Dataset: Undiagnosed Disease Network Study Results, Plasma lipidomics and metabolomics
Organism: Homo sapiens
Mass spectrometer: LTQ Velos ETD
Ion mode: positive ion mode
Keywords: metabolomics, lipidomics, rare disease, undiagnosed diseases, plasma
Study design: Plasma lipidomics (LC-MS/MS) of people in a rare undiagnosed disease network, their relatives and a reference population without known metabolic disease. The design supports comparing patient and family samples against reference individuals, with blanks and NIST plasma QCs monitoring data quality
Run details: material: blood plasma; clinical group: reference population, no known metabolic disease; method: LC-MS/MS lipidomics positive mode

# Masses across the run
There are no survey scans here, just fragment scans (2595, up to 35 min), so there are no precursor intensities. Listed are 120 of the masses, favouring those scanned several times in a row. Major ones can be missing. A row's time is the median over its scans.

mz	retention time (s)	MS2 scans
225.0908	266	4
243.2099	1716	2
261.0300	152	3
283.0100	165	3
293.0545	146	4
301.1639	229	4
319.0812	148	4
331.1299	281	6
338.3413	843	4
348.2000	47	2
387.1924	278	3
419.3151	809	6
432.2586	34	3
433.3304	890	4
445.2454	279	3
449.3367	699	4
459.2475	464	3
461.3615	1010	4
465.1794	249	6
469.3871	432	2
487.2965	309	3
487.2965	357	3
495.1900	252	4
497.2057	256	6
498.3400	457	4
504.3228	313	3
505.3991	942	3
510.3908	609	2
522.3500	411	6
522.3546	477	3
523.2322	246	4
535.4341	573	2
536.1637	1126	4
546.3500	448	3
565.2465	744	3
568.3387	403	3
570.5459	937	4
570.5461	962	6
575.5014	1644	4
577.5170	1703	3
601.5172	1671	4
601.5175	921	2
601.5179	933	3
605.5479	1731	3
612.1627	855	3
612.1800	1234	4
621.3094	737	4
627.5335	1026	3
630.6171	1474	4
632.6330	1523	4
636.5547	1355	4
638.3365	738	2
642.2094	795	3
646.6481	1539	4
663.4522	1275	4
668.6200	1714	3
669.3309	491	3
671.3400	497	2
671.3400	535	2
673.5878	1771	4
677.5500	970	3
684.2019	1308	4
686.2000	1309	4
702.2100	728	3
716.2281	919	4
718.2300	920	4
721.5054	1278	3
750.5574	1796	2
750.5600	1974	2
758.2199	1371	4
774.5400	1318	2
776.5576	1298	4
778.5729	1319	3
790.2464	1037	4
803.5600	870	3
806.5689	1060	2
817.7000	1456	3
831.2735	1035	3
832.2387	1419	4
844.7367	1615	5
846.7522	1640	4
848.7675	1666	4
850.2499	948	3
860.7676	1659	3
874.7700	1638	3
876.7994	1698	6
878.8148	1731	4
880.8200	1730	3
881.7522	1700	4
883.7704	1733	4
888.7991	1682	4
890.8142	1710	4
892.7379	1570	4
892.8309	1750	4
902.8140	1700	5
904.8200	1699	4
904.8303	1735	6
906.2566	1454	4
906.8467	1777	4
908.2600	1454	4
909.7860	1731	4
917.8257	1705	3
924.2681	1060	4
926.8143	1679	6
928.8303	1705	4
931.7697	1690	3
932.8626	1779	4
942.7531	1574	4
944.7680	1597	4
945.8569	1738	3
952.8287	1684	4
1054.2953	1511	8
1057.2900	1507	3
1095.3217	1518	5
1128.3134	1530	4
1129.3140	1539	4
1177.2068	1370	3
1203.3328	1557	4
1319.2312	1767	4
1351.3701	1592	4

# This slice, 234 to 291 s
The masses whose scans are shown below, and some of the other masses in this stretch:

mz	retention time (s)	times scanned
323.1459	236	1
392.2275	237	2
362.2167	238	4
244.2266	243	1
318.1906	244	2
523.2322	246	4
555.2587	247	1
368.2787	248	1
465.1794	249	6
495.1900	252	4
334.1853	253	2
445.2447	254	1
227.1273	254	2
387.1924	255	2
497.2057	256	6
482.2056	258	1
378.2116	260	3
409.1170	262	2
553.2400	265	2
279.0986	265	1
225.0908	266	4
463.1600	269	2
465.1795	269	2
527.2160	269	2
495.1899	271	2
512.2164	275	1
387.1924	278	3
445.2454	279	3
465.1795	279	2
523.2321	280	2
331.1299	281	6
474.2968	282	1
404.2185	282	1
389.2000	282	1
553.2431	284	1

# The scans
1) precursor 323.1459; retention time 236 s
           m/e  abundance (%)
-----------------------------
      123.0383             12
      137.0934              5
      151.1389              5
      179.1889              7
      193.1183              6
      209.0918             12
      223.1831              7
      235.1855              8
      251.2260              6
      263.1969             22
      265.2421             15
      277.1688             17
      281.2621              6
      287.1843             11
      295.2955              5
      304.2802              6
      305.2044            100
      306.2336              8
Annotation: Ion formula C15H24NaO6+; adduct and structure open. This ion alone may not settle the call.

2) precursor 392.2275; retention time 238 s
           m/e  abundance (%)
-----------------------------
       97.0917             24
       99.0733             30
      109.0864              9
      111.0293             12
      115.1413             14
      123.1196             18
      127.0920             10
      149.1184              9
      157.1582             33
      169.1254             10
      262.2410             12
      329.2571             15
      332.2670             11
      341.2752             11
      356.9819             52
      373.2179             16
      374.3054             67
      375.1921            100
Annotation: Tentative composition C18H34NO8+. This scan alone may not settle the call.

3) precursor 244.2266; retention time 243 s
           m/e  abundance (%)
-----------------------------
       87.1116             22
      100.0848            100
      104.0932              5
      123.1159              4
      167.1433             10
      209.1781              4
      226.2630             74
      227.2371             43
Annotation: Tentative composition C14H30NO2+. This scan alone may not settle the call.

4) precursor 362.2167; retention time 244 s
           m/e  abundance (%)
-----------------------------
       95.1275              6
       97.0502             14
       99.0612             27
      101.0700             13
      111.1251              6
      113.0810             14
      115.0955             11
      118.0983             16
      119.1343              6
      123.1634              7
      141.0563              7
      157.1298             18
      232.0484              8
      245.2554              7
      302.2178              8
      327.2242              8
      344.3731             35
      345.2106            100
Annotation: Ion formula C17H32NO7+; adduct and structure open. This scan alone may not settle the call. Much of the strong signal is not assigned to this ion.

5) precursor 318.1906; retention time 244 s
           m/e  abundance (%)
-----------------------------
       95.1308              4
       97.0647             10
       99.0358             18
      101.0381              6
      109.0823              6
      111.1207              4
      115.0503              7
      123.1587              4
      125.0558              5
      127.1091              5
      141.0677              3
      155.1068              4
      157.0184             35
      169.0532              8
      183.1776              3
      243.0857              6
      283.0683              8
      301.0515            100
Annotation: Ion formula C15H28NO6+; adduct and structure open. This scan alone may not settle the call. Much of the strong signal is not assigned to this ion.

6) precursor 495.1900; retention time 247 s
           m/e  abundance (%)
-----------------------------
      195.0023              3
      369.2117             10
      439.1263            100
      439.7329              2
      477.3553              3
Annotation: Tentative formulas, best first: C22H31N4O7S+ 0.09.

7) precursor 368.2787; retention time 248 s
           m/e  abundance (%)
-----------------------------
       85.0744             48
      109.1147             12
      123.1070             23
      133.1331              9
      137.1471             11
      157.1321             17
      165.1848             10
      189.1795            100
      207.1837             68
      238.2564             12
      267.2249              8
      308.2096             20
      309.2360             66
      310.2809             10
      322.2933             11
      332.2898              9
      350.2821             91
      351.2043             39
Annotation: Tentative composition C21H38NO4+.

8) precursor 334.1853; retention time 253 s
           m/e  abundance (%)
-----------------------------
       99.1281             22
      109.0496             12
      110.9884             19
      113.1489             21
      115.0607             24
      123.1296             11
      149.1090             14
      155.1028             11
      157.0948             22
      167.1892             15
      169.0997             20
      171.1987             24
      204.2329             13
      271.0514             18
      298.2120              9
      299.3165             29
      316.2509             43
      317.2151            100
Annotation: Ion formula C15H28NO7+; adduct and structure open. This scan alone may not settle the call. Much of the strong signal is not assigned to this ion.

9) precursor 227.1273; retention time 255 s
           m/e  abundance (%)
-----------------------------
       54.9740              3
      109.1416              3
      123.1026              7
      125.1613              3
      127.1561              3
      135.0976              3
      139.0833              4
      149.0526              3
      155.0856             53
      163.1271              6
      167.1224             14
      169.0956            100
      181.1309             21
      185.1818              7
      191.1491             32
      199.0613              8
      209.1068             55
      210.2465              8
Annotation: Ion formula C12H19O4+; adduct and structure open. This scan alone may not settle the call. Much of the strong signal is not assigned to this ion.

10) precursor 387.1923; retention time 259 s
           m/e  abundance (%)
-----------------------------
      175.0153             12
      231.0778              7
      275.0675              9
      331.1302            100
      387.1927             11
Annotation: Tentative formulas, best first: C19H32O6P+ 0.56; C24H28NaO3+ 0.09. Top candidate: [M+H]+ of C19H31O6P. Assuming C19H32O6P+: assigned ions: 331.1302 C15H24O6P+, 275.0675 C11H16O6P+, 231.0778 C10H16O4P+, 175.0153 C6H8O4P+. Mass differences fit C4H8 to 331.1302.

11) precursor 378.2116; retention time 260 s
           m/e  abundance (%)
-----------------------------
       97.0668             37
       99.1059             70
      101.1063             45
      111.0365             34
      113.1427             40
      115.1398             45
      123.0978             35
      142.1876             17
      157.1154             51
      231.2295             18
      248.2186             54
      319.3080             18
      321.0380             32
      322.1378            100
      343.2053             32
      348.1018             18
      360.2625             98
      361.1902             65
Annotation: Tentative composition C17H32NO8+. This scan alone may not settle the call. Much of the strong signal is not assigned to this ion.

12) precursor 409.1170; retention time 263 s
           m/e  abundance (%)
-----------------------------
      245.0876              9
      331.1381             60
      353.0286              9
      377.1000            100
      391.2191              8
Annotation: Reads as metal adduct ion. This scan alone may not settle the call. (p = 0.79)

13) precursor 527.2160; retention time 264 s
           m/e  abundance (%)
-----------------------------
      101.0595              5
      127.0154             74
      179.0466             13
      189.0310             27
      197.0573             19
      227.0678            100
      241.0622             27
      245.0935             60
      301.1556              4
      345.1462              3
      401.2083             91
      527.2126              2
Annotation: Likely formula C22H40O10P2 ([M+H]+, ion C22H41O10P2+). (p = 0.81).
Chance of each structure for C22H40O10P2 [M+H]+:
  COP(=O)(OC)OCC(CO)(CO)COP(=O)(OC)Oc1ccc(C(C)(C)C)cc1C(C)(C)C (in silico), p=0.14
  other, p=0.86
Annotated peaks:
  101.0595 C5H9O2+
  127.0154 C2H8O4P+
  179.0466 C6H12O4P+
  189.0310 C7H10O4P+
  197.0573 C6H14O5P+
  227.0678 C7H16O6P+
  241.0622 C11H14O4P+
  245.0935 C11H18O4P+
  401.2083 C20H34O6P+ (C2H7O4P lost)
  527.2126 C22H41O10P2+ (precursor)

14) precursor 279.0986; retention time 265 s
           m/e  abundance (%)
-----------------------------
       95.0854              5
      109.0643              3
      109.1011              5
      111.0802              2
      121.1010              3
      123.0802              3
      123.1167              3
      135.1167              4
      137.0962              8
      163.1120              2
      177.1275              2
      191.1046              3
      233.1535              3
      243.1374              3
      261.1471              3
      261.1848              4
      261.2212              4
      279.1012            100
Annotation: Tentative formulas, best first: C11H20O6P+ 0.14. By mass alone: 137.0962 C9H13O+, 135.1167 C10H15+, 123.1167 C9H15+, 123.0802 C8H11O+, 121.1010 C9H13+, 111.0802 C7H11O+, 109.1011 C8H13+, 95.0854 C7H11+.

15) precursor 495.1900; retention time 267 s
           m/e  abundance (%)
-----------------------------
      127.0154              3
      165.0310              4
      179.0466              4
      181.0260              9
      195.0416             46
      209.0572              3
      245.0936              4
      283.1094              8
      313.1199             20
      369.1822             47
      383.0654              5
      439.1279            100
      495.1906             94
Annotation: Tentative formulas, best first: C21H37O9P2+ 0.85. Top candidate: [M+H]+ of C21H36O9P2. Assuming C21H37O9P2+: fragment formulas: 439.1279 C17H29O9P2+, 383.0654 C13H21O9P2+, 369.1822 C19H30O5P+, 313.1199 C15H22O5P+, 283.1094 C14H20O4P+, 195.0416 C6H12O5P+, 181.0260 C5H10O5P+, 179.0466 C6H12O4P+, 165.0310 C5H10O4P+. Mass differences fit C4H8 to 439.1279.

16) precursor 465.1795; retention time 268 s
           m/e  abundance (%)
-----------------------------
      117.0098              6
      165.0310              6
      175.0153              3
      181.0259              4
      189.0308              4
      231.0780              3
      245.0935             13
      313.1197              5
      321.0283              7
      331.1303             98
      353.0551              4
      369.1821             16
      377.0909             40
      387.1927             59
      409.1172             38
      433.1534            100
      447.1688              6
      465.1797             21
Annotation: Tentative formulas, best first: C20H35O8P2+ 0.64. Top candidate: [M+H]+ of C20H34O8P2. Assuming C20H35O8P2+: fragments: 447.1688 C20H33O7P2+, 433.1534 C19H31O7P2+, 409.1172 C16H27O8P2+, 377.0909 C15H23O7P2+, 369.1821 C19H30O5P+, 321.0283 C11H15O7P2+, 313.1197 C15H22O5P+, 245.0935 C11H18O4P+, 189.0308 C7H10O4P+, 181.0259 C5H10O5P+, 165.0310 C5H10O4P+. Mass differences fit CH4O to 433.1534, C4H8 to 409.1172.

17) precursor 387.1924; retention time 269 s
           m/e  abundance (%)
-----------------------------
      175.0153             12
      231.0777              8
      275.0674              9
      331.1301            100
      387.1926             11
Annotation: Tentative formulas, best first: C19H32O6P+ 0.55; C24H28NaO3+ 0.09. Assuming C19H32O6P+: assigned product ions: 331.1301 C15H24O6P+, 275.0674 C11H16O6P+, 231.0777 C10H16O4P+, 175.0153 C6H8O4P+. Mass differences fit C4H8 to 331.1301.

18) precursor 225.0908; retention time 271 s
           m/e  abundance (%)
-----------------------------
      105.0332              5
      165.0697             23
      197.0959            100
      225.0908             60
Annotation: [M+H-H2O]+ of C15H14O3; best candidate, uncertain: methyl 2-hydroxy-2,2-diphenylacetate, COC(=O)C(O)(c1ccccc1)c1ccccc1. (p = 0.69).
Chance of each structure for C15H14O3 [M+H-H2O]+:
  methyl 2-hydroxy-2,2-diphenylacetate, COC(=O)C(O)(c1ccccc1)c1ccccc1, p=0.69
  other, p=0.31
Annotated peaks:
  105.0332 C7H5O+ (C8H8O lost)
  165.0697 C13H9+ (C2H4O2 lost)
  197.0959 C14H13O+ (CO lost)
  225.0908 C15H13O2+ (precursor)

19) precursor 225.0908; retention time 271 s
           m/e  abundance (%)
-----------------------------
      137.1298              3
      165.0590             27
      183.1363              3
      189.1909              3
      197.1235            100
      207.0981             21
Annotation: Ion formula C15H13O2+; adduct and structure open. This scan alone may not settle the call. Much of the strong signal is not assigned to this ion.

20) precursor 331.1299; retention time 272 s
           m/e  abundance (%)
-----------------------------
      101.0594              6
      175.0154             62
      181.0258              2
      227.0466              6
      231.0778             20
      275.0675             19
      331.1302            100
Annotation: Tentative composition C15H24O6P+. (p = 0.50).
Chance of each structure for C15H23O6P [M+H]+:
  CCCCOP(=O)(OCC1(CO)COC1)Oc1ccccc1 (in silico), p=0.15
  other, p=0.85
Annotated peaks:
  101.0594 C5H9O2+
  175.0154 C6H8O4P+ (C9H16O2 lost)
  227.0466 C10H12O4P+ (C5H12O2 lost)
  231.0778 C10H16O4P+ (C5H8O2 lost)
  275.0675 C11H16O6P+ (C4H8 lost)
  331.1302 C15H24O6P+ (precursor)

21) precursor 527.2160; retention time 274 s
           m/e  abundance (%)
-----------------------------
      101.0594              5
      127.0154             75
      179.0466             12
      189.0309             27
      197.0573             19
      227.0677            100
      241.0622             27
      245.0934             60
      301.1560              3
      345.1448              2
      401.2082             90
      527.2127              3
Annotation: Likely formula C22H40O10P2 ([M+H]+, ion C22H41O10P2+). (p = 0.81).
Chance of each structure for C22H40O10P2 [M+H]+:
  COP(=O)(OC)OCC(CO)(CO)COP(=O)(OC)Oc1ccc(C(C)(C)C)cc1C(C)(C)C (in silico), p=0.14
  other, p=0.86
Annotated peaks:
  101.0594 C5H9O2+
  127.0154 C2H8O4P+
  179.0466 C6H12O4P+
  189.0309 C7H10O4P+
  197.0573 C6H14O5P+
  227.0677 C7H16O6P+
  241.0622 C11H14O4P+
  245.0934 C11H18O4P+
  401.2082 C20H34O6P+ (C2H7O4P lost)
  527.2127 C22H41O10P2+ (precursor)

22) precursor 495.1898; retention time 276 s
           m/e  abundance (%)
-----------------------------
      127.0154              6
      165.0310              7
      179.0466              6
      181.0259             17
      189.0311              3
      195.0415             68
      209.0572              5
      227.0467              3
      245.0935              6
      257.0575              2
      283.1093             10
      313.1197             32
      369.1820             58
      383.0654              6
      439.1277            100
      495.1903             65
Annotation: Tentative formulas, best first: C21H37O9P2+ 0.84. Top candidate: [M+H]+ of C21H36O9P2. Assuming C21H37O9P2+: fragment formulas: 439.1277 C17H29O9P2+, 383.0654 C13H21O9P2+, 369.1820 C19H30O5P+, 313.1197 C15H22O5P+, 283.1093 C14H20O4P+, 245.0935 C11H18O4P+, 209.0572 C7H14O5P+, 195.0415 C6H12O5P+, 181.0259 C5H10O5P+, 179.0466 C6H12O4P+, 165.0310 C5H10O4P+, 127.0154 C2H8O4P+. Mass differences fit C4H8 to 439.1277.

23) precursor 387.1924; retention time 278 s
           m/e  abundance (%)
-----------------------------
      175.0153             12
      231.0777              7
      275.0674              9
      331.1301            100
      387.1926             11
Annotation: Tentative composition C22H23N6O+. Possibly formed in the source. (p = 0.72).
Annotated peaks:
  331.1301 C18H15N6O+ (C4H8 lost)
  387.1926 C22H23N6O+ (precursor)

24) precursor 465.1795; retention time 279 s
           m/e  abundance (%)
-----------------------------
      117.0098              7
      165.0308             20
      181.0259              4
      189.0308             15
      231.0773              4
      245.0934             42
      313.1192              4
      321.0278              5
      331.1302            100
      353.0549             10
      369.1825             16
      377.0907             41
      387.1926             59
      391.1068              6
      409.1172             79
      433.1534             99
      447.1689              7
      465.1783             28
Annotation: Tentative formulas, best first: C20H35O8P2+ 0.60. Top candidate: [M+H]+ of C20H34O8P2. Assuming C20H35O8P2+: assigned product ions: 447.1689 C20H33O7P2+, 433.1534 C19H31O7P2+, 409.1172 C16H27O8P2+, 391.1068 C16H25O7P2+, 377.0907 C15H23O7P2+, 369.1825 C19H30O5P+, 353.0549 C12H19O8P2+, 321.0278 C11H15O7P2+, 313.1192 C15H22O5P+, 245.0934 C11H18O4P+, 189.0308 C7H10O4P+, 181.0259 C5H10O5P+, 165.0308 C5H10O4P+. Mass differences fit CH4O to 433.1534, C4H8 to 409.1172.

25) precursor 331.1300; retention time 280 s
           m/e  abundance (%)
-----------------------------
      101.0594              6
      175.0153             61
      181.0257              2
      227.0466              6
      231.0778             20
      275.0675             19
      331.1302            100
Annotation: Tentative composition C15H24O6P+. (p = 0.50).
Chance of each structure for C15H23O6P [M+H]+:
  CCCCOP(=O)(OCC1(CO)COC1)Oc1ccccc1 (in silico), p=0.15
  other, p=0.85
Annotated peaks:
  101.0594 C5H9O2+
  175.0153 C6H8O4P+ (C9H16O2 lost)
  227.0466 C10H12O4P+ (C5H12O2 lost)
  231.0778 C10H16O4P+ (C5H8O2 lost)
  275.0675 C11H16O6P+ (C4H8 lost)
  331.1302 C15H24O6P+ (precursor)

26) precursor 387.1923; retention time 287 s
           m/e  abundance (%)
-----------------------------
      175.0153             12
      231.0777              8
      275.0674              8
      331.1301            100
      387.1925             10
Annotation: Tentative formulas, best first: C19H32O6P+ 0.56; C24H28NaO3+ 0.09. Assuming C19H32O6P+: assigned product ions: 331.1301 C15H24O6P+, 275.0674 C11H16O6P+, 231.0777 C10H16O4P+, 175.0153 C6H8O4P+. Mass differences fit C4H8 to 331.1301.

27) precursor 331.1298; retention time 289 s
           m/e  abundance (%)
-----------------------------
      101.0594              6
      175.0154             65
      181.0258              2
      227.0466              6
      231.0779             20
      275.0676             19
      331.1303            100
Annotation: Tentative composition C15H24O6P+. (p = 0.50).
Chance of each structure for C15H23O6P [M+H]+:
  CCCCOP(=O)(OCC1(CO)COC1)Oc1ccccc1 (in silico), p=0.15
  other, p=0.85
Annotated peaks:
  101.0594 C5H9O2+
  175.0154 C6H8O4P+ (C9H16O2 lost)
  227.0466 C10H12O4P+ (C5H12O2 lost)
  231.0779 C10H16O4P+ (C5H8O2 lost)
  275.0676 C11H16O6P+ (C4H8 lost)
  331.1303 C15H24O6P+ (precursor)

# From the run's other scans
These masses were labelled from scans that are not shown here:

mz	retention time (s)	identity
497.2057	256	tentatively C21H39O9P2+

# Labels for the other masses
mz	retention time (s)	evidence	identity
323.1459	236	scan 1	probably C15H24NaO6+
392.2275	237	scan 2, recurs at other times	tentatively C18H34NO8+ (perhaps background, or a peak's tail)
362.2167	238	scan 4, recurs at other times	probably C17H32NO7+ (the spectrum may be mixed) (perhaps background, or a peak's tail)
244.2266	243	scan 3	tentatively C14H30NO2+
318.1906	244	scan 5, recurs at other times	probably C15H28NO6+ (the spectrum may be mixed) (perhaps background, or a peak's tail)
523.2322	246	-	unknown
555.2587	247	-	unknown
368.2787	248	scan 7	tentatively C21H38NO4+
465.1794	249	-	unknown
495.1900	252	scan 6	unknown
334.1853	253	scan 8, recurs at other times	probably C15H28NO7+ (the spectrum may be mixed) (perhaps background, or a peak's tail)
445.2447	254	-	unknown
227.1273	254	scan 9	probably C12H19O4+ (the spectrum may be mixed)
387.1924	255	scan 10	unknown
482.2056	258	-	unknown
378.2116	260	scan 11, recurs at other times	tentatively C17H32NO8+ (the spectrum may be mixed) (perhaps background, or a peak's tail)
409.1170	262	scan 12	probably a metal adduct ion
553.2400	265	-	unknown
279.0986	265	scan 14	unknown
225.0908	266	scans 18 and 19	tentatively methyl 2-hydroxy-2,2-diphenylacetate, C15H14O3 [M+H-H2O]+
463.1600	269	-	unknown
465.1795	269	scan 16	unknown
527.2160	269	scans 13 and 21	probably C22H40O10P2 [M+H]+
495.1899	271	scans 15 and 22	unknown
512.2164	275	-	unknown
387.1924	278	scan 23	tentatively C22H23N6O+
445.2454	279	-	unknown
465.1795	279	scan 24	unknown
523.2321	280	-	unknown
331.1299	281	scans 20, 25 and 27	tentatively C15H24O6P+
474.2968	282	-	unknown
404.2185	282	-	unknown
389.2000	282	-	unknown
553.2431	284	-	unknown